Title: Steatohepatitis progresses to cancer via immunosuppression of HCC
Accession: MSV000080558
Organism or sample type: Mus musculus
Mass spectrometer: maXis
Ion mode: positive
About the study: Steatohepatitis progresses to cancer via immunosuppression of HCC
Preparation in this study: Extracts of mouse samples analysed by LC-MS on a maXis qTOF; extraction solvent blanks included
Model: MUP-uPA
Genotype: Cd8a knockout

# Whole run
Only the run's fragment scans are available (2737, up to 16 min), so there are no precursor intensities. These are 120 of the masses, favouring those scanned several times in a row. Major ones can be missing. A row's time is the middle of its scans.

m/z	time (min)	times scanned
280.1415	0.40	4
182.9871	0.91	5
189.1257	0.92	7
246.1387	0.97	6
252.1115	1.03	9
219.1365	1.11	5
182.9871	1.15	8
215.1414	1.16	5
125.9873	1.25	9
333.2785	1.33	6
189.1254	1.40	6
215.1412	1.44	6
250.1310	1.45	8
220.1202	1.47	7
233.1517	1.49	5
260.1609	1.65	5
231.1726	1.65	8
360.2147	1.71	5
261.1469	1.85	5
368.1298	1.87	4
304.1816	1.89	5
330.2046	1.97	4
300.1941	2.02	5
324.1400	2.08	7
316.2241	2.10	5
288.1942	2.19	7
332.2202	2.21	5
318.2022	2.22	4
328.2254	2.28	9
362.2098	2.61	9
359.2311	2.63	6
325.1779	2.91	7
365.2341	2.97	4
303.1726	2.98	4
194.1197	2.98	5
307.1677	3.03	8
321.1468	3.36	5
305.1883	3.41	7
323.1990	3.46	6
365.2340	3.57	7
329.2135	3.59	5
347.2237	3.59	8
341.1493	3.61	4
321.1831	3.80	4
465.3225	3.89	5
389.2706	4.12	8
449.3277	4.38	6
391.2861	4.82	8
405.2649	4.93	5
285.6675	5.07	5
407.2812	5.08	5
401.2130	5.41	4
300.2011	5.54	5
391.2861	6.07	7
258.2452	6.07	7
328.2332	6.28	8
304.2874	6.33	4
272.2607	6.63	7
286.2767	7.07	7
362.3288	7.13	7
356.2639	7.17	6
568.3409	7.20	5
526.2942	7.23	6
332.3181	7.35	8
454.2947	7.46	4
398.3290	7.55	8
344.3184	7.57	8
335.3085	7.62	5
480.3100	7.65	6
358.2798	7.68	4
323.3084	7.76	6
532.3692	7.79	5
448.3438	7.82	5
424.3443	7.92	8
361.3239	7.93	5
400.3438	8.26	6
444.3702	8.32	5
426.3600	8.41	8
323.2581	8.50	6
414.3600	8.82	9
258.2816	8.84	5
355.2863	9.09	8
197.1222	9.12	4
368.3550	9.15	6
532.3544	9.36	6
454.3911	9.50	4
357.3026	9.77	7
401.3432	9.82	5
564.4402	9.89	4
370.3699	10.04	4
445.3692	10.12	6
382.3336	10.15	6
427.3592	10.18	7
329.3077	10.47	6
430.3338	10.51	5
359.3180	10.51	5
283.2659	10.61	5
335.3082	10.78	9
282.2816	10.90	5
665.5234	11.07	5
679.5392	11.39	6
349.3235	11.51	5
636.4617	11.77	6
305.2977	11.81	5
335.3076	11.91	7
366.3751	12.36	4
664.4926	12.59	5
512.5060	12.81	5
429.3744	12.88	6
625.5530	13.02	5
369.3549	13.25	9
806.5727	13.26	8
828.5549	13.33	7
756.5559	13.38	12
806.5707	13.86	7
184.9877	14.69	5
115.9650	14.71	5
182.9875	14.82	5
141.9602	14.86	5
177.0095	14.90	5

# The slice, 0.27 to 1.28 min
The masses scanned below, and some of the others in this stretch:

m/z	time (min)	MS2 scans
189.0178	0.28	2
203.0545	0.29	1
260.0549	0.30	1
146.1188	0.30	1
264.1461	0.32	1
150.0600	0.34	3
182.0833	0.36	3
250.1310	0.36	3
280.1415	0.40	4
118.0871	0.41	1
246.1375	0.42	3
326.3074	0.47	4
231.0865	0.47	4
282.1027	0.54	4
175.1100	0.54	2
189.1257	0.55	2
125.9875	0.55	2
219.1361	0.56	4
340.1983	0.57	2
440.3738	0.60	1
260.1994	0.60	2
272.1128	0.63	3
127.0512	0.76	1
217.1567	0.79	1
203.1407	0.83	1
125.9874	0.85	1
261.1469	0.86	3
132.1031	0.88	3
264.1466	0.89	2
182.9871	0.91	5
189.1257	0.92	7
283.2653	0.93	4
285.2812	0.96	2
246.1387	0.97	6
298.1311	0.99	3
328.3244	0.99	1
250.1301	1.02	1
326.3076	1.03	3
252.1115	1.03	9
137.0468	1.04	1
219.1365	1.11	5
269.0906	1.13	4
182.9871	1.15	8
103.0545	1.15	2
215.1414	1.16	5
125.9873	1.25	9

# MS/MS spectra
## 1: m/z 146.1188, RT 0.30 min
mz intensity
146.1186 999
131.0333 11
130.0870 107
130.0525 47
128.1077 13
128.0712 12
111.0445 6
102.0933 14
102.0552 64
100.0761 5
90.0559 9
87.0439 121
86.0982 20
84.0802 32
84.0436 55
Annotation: Composition C7H16NO2+; not identified further. Estimated probability 1.00.
Peak assignments:
  84.0436 C4H6NO+
  84.0802 C5H10N+
  86.0982 C5H12N+
  87.0439 C4H7O2+
  90.0559 C3H8NO2+
  100.0761 C5H10NO+
  102.0552 C4H8NO2+
  102.0933 C5H12NO+
  128.1077 C7H14NO+
  130.0870 C6H12NO2+
  146.1186 C7H16NO2+ (precursor)

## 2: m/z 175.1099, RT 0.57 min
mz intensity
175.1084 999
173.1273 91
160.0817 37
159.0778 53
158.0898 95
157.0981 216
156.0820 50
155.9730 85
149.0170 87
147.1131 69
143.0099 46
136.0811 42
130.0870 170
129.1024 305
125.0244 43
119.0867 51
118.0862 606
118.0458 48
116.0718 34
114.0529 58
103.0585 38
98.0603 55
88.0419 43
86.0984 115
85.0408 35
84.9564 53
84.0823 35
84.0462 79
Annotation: C7H15N2O3+; most likely C7H14N2O3 as [M+H]+. No structure assigned. Estimated probability 0.97. Likely class: Carboxylic acids and derivatives.
Peak assignments:
  84.0462 C4H6NO+
  84.0823 C5H10N+
  85.0408 C3H5N2O+
  86.0984 C5H12N+
  98.0603 C5H8NO+
  116.0718 C5H10NO2+
  118.0862 C5H12NO2+
  129.1024 C6H13N2O+
  130.0870 C6H12NO2+
  147.1131 C6H15N2O2+
  157.0981 C7H13N2O2+
  159.0778 C6H11N2O3+
  175.1084 C7H15N2O3+ (precursor)
Candidates for C7H14N2O3 [M+H]+, with the chance of each:
  Gly-Val, CC(C)C(NC(=O)CN)C(=O)O (0.42)
  Glycylnorvaline, CCCC(NC(=O)CN)C(=O)O (0.14)
  none of these (0.44)

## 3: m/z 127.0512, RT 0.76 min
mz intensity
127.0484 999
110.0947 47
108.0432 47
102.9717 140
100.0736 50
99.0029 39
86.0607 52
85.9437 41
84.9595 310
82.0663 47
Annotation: Unassigned.

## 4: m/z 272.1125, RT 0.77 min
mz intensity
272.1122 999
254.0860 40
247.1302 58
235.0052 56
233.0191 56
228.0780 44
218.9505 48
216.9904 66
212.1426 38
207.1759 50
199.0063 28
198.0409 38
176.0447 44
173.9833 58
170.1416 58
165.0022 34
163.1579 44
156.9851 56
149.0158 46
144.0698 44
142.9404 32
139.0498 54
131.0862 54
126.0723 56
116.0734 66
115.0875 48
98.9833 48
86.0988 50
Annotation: Composition C10H19NNaO6+; not identified further. This ion alone may not settle the call.

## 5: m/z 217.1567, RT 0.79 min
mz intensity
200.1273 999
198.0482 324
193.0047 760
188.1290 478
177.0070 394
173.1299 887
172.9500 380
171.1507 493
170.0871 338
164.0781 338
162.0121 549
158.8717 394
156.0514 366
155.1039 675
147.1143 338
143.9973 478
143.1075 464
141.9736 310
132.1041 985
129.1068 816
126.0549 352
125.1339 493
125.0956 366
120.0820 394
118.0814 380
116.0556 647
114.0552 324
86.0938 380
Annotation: Precursor loses CH2O2 to 171.1507. Small ions: 125.1339 C9H17+. Ranked ion formulas (unconfirmed): C10H21N2O3+ 0.50.

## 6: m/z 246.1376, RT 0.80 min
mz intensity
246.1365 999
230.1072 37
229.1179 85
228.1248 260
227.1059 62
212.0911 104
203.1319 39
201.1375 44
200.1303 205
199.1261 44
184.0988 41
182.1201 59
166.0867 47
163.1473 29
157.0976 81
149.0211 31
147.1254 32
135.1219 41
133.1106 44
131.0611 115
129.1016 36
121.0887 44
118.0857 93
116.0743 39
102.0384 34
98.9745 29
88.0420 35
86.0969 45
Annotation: Best ion formula, uncertain: C11H20NO5+. A better scan would help confirm this. Estimated probability 0.85.
Peak assignments:
  86.0969 C5H12N+
  118.0857 C5H12NO2+
  121.0887 C5H13O3+
  166.0867 C9H12NO2+
  182.1201 C10H16NO2+
  184.0988 C9H14NO3+
  200.1303 C10H18NO3+
  212.0911 C10H14NO4+
  228.1248 C11H18NO4+
  246.1365 C11H20NO5+ (precursor)

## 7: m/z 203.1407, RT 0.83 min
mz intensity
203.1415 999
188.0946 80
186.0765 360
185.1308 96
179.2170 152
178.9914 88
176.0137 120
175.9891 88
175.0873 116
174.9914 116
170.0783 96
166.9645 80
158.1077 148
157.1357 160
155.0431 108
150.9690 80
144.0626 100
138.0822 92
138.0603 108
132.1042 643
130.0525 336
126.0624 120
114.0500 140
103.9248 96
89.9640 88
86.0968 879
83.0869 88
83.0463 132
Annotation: C9H19N2O3+; most likely C9H18N2O3 as [M+H]+. No structure assigned. Estimated probability 0.84. Likely class: Carboxylic acids and derivatives.
Peak assignments:
  83.0869 C6H11+
  86.0968 C5H12N+
  130.0525 C5H8NO3+
  132.1042 C6H14NO2+
  157.1357 C8H17N2O+
  185.1308 C9H17N2O2+
  203.1415 C9H19N2O3+ (precursor)
Candidates for C9H18N2O3 [M+H]+, with the chance of each:
  Ala-Ile, CCC(C)C(NC(=O)C(C)N)C(=O)O (0.33)
  Ala-Leu, CC(C)CC(NC(=O)C(C)N)C(=O)O (0.08)
  none of these (0.59)

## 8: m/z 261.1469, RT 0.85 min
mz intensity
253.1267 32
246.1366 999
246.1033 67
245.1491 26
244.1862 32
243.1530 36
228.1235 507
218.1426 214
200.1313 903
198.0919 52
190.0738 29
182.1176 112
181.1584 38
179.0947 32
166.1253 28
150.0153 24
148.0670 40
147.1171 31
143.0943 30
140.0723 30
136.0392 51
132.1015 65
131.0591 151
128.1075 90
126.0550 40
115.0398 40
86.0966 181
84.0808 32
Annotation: C11H21N2O5+; most likely C11H20N2O5 as [M+H]+. No structure assigned. Estimated probability 0.84. Likely class: Carboxylic acids and derivatives.
Peak assignments:
  86.0966 C5H12N+
  115.0398 C5H7O3+
  128.1075 C7H14NO+
  132.1015 C6H14NO2+
  136.0392 C7H6NO2+
  182.1176 C10H16NO2+
  200.1313 C10H18NO3+
  218.1426 C10H20NO4+

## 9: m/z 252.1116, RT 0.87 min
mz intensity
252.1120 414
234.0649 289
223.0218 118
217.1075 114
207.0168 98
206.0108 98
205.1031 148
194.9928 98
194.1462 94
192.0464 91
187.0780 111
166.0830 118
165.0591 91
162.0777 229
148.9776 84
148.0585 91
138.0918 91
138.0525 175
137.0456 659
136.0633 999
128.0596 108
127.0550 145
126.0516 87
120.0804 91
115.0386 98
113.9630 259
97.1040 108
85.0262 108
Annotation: C10H14N5O3+; most likely C10H13N5O3 as [M+H]+. No structure assigned. A better scan would help confirm this. Estimated probability 0.84.
Peak assignments:
  120.0804 C8H10N+
  136.0633 C5H6N5+
  137.0456 C5H5N4O+
  138.0918 C8H12NO+
  162.0777 C7H8N5+
  252.1120 C10H14N5O3+ (precursor)
Candidates for C10H13N5O3 [M+H]+, with the chance of each:
  cordycepin, Nc1ncnc2c1ncn2C1OC(CO)CC1O (0.24)
  5'-deoxyadenosine, CC1OC(n2cnc3c(N)ncnc32)C(O)C1O (0.07)
  Deoxyadenosine, Nc1ncnc2c1ncn2C1CC(O)C(CO)O1 (0.04)
  Oxetanocin A, Nc1ncnc2c1ncn2C1OC(CO)C1CO (0.03)
  none of these (0.62)

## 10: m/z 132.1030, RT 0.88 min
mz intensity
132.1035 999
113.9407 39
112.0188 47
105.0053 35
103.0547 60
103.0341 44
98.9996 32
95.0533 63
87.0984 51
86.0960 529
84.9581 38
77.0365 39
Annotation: Tentatively Leucine, CC(C)CC(N)C(=O)O or a related isomer (C6H13NO2, [M+H]+). Estimated probability 0.56. Likely class: Carboxylic acids and derivatives. A better scan would help confirm this.
Peak assignments:
  86.0960 C5H12N+
  132.1035 C6H14NO2+ (precursor)

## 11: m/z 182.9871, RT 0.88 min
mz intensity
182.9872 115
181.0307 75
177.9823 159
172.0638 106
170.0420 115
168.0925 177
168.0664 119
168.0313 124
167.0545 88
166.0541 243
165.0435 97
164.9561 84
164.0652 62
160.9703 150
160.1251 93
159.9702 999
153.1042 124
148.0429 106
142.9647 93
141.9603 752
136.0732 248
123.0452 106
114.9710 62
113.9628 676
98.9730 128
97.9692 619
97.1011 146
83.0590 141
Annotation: Likely inorganic or metal-containing ion. A better scan would help confirm this. Estimated probability 0.78.

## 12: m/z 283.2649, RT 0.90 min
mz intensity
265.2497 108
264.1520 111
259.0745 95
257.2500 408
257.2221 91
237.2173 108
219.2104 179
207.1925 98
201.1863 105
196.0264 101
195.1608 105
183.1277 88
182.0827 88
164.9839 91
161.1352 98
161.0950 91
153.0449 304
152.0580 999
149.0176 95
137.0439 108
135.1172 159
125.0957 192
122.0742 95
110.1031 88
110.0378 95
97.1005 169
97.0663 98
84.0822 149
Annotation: Small ions: 97.1005 C7H13+.

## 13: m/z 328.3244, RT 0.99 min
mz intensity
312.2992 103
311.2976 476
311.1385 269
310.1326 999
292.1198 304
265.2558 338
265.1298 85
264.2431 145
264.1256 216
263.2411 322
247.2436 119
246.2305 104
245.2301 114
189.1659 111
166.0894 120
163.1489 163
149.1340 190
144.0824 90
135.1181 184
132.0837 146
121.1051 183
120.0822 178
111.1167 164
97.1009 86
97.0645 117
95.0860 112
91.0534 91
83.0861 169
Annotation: C20H42NO2+; most likely C20H38O2 as [M+NH4]+. No structure assigned. Some main peaks are unassigned, so the spectrum may be mixed.

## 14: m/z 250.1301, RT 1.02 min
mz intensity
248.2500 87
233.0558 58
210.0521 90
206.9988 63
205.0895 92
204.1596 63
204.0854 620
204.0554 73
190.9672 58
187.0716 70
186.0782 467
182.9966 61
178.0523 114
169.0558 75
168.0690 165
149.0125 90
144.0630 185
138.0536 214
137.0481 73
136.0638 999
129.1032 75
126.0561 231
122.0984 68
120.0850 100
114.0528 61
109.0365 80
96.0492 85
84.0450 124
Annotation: Composition C10H20NO6+; not identified further. A better scan would help confirm this.

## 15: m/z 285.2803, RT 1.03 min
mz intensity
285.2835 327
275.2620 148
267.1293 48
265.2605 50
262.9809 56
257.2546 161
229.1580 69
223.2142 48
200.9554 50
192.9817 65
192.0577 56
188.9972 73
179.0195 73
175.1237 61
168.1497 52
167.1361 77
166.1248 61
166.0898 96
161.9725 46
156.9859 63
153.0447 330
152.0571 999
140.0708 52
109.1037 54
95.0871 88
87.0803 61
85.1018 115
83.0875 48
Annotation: Composition C18H37O2+; not identified further. A better scan would help confirm this. Some main peaks are unassigned, so the spectrum may be mixed.

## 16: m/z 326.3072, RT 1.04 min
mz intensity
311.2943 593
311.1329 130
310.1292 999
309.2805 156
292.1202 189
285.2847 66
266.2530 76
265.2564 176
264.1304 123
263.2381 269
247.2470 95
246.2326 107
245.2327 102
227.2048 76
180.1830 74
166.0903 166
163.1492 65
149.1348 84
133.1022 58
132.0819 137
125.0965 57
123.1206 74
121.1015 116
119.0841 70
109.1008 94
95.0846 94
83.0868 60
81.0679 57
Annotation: Best ion formula, uncertain: C20H40NO2+.

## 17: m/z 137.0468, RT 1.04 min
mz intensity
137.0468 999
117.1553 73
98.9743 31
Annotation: Best ion formula, uncertain: C5H5N4O+. A better scan would help confirm this.

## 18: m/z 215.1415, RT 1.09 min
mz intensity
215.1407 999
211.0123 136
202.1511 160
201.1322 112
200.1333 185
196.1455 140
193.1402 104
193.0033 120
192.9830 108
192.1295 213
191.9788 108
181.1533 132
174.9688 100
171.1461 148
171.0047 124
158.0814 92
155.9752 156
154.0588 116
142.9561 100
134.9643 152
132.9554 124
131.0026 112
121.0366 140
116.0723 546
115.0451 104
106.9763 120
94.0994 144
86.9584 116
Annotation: Best ion formula, uncertain: C10H19N2O3+. A better scan would help confirm this. Some main peaks are unassigned, so the spectrum may be mixed.

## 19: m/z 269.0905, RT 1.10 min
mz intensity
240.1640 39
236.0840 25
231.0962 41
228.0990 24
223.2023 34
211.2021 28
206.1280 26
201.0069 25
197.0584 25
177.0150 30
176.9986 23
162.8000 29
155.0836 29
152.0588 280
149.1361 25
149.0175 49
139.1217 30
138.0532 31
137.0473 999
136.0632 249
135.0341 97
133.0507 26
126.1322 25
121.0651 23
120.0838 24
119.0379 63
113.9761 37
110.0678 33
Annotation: Tentatively Inosine, O=c1nc[nH]c2c1ncn2C1OC(CO)C(O)C1O (C10H12N4O5, [M+H]+). Estimated probability 0.69.
Peak assignments:
  136.0632 C4H10NO4+
  137.0473 C5H5N4O+
Candidates for C10H12N4O5 [M+H]+, with the chance of each:
  Inosine, O=c1nc[nH]c2c1ncn2C1OC(CO)C(O)C1O (0.69)
  Allopurinol riboside, OCC1OC(n2ncc3c(O)ncnc32)C(O)C1O (0.11)
  none of these (0.20)

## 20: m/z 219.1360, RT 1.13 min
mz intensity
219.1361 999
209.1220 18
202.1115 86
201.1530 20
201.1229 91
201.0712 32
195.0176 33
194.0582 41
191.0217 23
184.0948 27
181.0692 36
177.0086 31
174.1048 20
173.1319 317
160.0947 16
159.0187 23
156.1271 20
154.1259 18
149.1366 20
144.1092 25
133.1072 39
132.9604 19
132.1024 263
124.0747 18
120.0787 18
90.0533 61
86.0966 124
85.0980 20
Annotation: C9H19N2O4+; most likely C9H18N2O4 as [M+H]+. No structure assigned.

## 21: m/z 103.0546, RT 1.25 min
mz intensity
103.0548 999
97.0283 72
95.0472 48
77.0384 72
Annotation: Composition C8H7+; not identified further. A better scan would help confirm this.

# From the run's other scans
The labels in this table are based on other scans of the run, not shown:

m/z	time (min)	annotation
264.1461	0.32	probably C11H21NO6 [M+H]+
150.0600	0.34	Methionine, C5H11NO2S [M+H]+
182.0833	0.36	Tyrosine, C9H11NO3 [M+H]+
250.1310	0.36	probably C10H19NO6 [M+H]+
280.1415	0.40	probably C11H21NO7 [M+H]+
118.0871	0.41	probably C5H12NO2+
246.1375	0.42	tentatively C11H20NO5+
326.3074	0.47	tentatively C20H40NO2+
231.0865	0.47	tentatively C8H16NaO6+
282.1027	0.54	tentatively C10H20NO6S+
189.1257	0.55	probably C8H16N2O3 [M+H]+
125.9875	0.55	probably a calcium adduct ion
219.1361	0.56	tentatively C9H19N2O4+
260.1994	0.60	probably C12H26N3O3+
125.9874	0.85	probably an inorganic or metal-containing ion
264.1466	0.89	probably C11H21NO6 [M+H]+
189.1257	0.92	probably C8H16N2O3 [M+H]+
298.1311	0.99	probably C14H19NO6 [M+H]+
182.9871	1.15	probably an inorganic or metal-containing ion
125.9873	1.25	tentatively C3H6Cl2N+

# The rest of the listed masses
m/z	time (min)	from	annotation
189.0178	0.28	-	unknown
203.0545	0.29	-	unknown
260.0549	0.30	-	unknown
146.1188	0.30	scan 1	C7H16NO2+
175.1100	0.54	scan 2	probably C7H14N2O3 [M+H]+
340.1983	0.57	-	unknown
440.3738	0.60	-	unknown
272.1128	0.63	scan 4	probably C10H19NNaO6+
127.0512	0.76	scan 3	unknown
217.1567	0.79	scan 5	unknown
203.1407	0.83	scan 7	probably C9H18N2O3 [M+H]+
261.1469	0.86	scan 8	probably C11H20N2O5 [M+H]+
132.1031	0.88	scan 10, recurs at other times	tentatively Leucine or an isomer, C6H13NO2 [M+H]+ (perhaps background, or a peak's tail)
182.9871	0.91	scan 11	probably an inorganic or metal-containing ion
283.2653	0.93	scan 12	unknown
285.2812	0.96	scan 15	probably C18H37O2+ (the spectrum may be mixed)
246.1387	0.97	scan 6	tentatively C11H20NO5+
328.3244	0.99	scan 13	probably C20H38O2 [M+NH4]+ (the spectrum may be mixed)
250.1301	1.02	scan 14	probably C10H20NO6+
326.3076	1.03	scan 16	tentatively C20H40NO2+
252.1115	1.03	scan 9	probably C10H13N5O3 [M+H]+
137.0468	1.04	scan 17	tentatively C5H5N4O+
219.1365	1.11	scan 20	probably C9H18N2O4 [M+H]+
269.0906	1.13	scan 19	tentatively Inosine, C10H12N4O5 [M+H]+
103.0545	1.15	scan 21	probably C8H7+
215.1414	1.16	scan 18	tentatively C10H19N2O3+ (the spectrum may be mixed)